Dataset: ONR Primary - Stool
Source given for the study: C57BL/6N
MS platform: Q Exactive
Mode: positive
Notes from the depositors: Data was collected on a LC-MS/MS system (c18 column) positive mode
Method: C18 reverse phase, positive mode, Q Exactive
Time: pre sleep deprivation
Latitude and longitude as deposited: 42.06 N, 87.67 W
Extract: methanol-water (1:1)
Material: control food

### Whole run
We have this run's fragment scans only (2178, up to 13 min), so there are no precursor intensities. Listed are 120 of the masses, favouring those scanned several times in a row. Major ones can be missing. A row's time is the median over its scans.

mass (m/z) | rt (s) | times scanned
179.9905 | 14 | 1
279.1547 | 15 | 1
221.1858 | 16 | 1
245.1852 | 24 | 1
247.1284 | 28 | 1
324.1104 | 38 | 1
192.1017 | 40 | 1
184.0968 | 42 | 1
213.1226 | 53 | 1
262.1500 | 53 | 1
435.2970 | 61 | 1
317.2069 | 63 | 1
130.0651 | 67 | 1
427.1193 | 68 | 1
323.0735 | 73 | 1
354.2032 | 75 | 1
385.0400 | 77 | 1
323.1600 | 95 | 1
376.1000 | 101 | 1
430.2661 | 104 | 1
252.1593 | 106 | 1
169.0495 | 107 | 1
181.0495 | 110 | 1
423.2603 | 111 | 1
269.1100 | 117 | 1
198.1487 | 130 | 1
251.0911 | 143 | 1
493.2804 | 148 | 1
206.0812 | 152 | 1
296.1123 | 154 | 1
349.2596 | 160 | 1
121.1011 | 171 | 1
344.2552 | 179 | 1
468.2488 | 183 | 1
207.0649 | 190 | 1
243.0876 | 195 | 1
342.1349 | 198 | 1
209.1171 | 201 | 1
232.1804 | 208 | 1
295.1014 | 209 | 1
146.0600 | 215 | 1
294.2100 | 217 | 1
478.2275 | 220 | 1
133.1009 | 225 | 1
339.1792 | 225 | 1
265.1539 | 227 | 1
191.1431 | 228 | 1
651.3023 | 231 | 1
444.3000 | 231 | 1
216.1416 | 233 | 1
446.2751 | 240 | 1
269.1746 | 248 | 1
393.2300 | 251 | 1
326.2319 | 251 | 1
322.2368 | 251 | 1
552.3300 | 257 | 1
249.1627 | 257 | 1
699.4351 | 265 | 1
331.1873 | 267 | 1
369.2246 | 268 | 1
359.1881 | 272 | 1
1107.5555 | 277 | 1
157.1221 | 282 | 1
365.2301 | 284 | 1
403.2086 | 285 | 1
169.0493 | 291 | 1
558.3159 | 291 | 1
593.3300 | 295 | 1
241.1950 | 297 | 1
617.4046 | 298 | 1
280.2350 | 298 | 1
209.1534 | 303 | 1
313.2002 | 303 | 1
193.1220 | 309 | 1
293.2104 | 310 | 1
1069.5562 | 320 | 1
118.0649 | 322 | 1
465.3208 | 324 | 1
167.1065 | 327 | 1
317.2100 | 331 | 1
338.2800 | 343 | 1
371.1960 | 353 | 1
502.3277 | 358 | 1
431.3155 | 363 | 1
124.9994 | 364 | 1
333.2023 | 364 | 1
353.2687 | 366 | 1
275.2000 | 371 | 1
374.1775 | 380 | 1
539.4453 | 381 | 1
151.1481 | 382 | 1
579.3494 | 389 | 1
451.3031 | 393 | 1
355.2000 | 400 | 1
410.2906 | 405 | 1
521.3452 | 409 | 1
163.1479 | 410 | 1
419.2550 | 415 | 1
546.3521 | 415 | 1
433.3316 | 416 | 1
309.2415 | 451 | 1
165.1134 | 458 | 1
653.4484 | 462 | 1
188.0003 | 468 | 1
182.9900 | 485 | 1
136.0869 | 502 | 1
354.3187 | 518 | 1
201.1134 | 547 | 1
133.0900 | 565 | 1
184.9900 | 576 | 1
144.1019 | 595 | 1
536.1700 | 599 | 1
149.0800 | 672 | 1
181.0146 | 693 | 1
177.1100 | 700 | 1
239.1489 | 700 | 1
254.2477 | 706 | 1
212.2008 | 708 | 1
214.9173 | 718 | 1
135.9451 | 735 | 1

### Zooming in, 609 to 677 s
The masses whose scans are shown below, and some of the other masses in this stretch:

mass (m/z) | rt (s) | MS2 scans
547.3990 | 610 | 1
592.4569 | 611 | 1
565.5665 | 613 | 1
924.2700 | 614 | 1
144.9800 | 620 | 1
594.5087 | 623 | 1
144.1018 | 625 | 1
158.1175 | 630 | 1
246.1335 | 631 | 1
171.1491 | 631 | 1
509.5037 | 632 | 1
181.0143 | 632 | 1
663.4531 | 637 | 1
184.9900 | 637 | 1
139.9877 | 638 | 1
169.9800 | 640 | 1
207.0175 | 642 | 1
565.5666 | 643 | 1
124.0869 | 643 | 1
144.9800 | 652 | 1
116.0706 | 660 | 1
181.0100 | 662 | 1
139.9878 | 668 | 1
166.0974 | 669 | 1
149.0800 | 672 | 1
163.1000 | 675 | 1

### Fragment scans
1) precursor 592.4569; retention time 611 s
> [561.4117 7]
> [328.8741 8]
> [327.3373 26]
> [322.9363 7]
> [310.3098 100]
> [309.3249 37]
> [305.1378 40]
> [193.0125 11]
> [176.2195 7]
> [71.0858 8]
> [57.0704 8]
The ion is C35H62NO6+. Class: Benzene and substituted derivatives.
Peak assignments: 57.0704 C4H9+; 71.0858 C5H11+; 193.0125 C9H5O5+; 305.1378 C17H21O5+; 310.3098 C20H40NO+

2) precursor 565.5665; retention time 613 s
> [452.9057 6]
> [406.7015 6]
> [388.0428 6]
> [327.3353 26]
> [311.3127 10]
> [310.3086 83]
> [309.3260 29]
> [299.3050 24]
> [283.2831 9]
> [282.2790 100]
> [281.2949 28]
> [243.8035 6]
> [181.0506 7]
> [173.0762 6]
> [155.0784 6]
[M+H]+ of C36H72N2O2; a weak lead is N-[2-(hexadecanoylamino)ethyl]octadecanamide, CCCCCCCCCCCCCCCCCC(=O)NCCNC(=O)CCCCCCCCCCCCCCC or something close to it. A better scan would help confirm this.
Peak assignments: 281.2949 C18H37N2+; 282.2790 C18H36NO+; 299.3050 C18H39N2O+; 309.3260 C20H41N2+

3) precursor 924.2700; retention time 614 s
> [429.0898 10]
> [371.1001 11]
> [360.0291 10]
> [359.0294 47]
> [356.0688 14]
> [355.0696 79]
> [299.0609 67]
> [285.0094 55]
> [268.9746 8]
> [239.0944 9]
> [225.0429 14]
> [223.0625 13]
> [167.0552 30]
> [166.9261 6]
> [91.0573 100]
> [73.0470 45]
Reads as siloxane background ion.

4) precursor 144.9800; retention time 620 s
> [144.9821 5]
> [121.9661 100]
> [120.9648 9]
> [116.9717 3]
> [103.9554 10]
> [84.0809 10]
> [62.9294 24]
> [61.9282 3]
Reads as inorganic or metal-containing ion.

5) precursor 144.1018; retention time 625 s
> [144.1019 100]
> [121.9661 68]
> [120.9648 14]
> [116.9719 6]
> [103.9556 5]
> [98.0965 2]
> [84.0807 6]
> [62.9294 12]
Tentative composition C7H14NO2+.

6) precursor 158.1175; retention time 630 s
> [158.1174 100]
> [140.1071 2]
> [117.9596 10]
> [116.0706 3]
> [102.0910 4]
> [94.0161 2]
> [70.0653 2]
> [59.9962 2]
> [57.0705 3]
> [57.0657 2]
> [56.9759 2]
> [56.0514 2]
Likely formula C8H15NO2 ([M+H]+, ion C8H16NO2+).

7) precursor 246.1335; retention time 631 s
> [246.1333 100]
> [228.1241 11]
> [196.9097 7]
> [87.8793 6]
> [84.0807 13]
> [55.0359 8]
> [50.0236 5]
Tentative composition C11H20NO5+.

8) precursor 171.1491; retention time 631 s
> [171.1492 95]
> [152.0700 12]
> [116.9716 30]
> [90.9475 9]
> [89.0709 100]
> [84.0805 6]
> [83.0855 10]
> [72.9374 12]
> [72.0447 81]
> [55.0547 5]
Tentatively 3-Cyclohexyl-1,1-dimethylurea, CN(C)C(=O)NC1CCCCC1 (C9H18N2O, [M+H]+).
Structure candidates for C9H18N2O [M+H]+, most likely first: 3-Cyclohexyl-1,1-dimethylurea, CN(C)C(=O)NC1CCCCC1: 58%; not listed: 42%
Peak assignments: 55.0547 C4H7+; 72.0447 C3H6NO+ loss of C6H13N; 83.0855 C6H11+ loss of C3H8N2O; 84.0805 C5H10N+ loss of C4H9NO; 89.0709 C3H9N2O+ loss of C6H10; 171.1492 precursor

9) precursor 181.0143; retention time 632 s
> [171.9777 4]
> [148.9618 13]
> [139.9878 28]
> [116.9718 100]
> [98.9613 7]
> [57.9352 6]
Reads as inorganic or metal-containing ion.

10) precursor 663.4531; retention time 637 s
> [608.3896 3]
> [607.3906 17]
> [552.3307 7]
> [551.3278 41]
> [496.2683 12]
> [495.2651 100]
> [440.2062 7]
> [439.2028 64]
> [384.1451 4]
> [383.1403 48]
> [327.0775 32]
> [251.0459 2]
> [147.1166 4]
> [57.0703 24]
[M+H]+ of C42H63O4P, probably Tris(2,4-di-tert-butylphenyl)phosphate, CC(C)(C)c1ccc(OP(=O)(Oc2ccc(C(C)(C)C)cc2C(C)(C)C)Oc2ccc(C(C)(C)C)cc2C(C)(C)C)c(C(C)(C)C)c1.
Structure candidates for C42H63O4P [M+H]+, most likely first: Tris(2,4-di-tert-butylphenyl)phosphate, CC(C)(C)c1ccc(OP(=O)(Oc2ccc(C(C)(C)C)cc2C(C)(C)C)Oc2ccc(C(C)(C)C)cc2C(C)(C)C)c(C(C)(C)C)c1: 82%; not listed: 18%
Peak assignments: 57.0703 C4H9+; 327.0775 C18H16O4P+; 383.1403 C22H24O4P+; 439.2028 C26H32O4P+; 495.2651 C30H40O4P+; 551.3278 C34H48O4P+; 607.3906 C38H56O4P+ loss of C4H8

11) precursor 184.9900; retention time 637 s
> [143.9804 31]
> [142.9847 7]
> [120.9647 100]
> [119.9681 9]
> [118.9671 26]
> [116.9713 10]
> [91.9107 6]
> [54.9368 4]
Reads as inorganic or metal-containing ion.

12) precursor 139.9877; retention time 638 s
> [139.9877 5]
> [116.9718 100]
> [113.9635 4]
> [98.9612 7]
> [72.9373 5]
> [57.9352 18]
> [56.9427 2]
Reads as inorganic or metal-containing ion.

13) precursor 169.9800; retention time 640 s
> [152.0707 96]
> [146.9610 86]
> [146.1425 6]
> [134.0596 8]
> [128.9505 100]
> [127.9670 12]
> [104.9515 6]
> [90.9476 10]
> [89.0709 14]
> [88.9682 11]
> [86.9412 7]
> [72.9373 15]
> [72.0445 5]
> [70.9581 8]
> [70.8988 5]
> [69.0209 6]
Reads as inorganic or metal-containing ion.

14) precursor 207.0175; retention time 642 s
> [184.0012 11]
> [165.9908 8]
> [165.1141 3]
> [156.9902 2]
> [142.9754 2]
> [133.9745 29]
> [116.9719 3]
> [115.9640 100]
Reads as inorganic or metal-containing ion. A better scan would help confirm this.

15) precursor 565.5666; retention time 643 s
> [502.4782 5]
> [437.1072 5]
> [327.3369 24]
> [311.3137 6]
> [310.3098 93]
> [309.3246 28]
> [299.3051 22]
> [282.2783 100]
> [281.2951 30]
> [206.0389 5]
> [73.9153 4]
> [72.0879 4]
[M+H]+ of C36H72N2O2; probably N-[2-(hexadecanoylamino)ethyl]octadecanamide, CCCCCCCCCCCCCCCCCC(=O)NCCNC(=O)CCCCCCCCCCCCCCC or a near isomer.
Peak assignments: 281.2951 C18H37N2+; 282.2783 C18H36NO+; 299.3051 C18H39N2O+; 310.3098 C20H40NO+; 327.3369 C20H43N2O+

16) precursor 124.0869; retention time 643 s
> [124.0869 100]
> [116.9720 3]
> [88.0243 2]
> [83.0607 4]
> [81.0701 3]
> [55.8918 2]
The ion is C6H10N3+.

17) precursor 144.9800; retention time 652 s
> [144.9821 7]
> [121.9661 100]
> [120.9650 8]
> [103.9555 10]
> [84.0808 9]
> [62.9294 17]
Reads as inorganic or metal-containing ion. A better scan would help confirm this.

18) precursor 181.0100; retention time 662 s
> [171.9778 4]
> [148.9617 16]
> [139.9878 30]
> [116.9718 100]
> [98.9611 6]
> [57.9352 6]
Reads as inorganic or metal-containing ion.

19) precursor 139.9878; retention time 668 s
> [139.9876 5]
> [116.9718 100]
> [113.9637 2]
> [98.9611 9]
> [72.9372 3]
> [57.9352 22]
Reads as inorganic or metal-containing ion.

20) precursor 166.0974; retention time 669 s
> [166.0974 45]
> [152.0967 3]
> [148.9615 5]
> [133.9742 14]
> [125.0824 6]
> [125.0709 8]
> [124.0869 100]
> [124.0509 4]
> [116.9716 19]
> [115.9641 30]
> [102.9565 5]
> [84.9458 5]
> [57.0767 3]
Likely formula C8H11N3O ([M+H]+, ion C8H12N3O+). A better scan would help confirm this.
Peak assignments: 124.0869 C6H10N3+ loss of C2H2O; 125.0709 C6H9N2O+ loss of C2H3N; 166.0974 precursor

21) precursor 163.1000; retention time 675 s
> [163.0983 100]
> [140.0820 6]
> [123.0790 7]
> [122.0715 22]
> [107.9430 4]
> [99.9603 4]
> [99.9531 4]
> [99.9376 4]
Low-mass fragments fit 122.0715 C6H8N3+. No formula scored well. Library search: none.

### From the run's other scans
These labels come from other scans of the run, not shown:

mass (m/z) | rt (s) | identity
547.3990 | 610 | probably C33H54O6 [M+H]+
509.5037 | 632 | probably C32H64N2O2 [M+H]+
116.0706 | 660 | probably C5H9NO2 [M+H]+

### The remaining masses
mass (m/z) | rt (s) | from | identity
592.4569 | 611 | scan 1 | C35H62NO6+
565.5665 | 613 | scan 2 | tentatively N-[2-(hexadecanoylamino)ethyl]octadecanamide or an isomer, C36H72N2O2 [M+H]+, usually a lab contaminant
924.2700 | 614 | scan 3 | probably a siloxane background ion
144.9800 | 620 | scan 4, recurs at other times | probably an inorganic or metal-containing ion (perhaps background, or a peak's tail)
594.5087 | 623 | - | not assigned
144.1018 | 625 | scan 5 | tentatively C7H14NO2+
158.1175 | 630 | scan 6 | probably C8H15NO2 [M+H]+
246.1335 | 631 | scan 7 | tentatively C11H20NO5+
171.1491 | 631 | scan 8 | tentatively 3-Cyclohexyl-1,1-dimethylurea, C9H18N2O [M+H]+
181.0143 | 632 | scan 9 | probably an inorganic or metal-containing ion
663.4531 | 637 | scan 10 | likely Tris(2,4-di-tert-butylphenyl)phosphate, C42H63O4P [M+H]+, usually a lab contaminant
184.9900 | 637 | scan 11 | probably an inorganic or metal-containing ion
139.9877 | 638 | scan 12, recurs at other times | probably an inorganic or metal-containing ion (perhaps background, or a peak's tail)
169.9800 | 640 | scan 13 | probably an inorganic or metal-containing ion
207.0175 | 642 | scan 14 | probably an inorganic or metal-containing ion
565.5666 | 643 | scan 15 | likely N-[2-(hexadecanoylamino)ethyl]octadecanamide or an isomer, C36H72N2O2 [M+H]+, usually a lab contaminant
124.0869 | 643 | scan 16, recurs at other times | probably C6H10N3+ (perhaps background, or a peak's tail)
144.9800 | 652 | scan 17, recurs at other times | probably an inorganic or metal-containing ion (perhaps background, or a peak's tail)
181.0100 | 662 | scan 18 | probably an inorganic or metal-containing ion
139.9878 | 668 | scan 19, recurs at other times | probably an inorganic or metal-containing ion (perhaps background, or a peak's tail)
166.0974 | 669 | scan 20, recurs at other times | probably C8H11N3O [M+H]+ (perhaps background, or a peak's tail)
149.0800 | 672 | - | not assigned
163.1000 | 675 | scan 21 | not assigned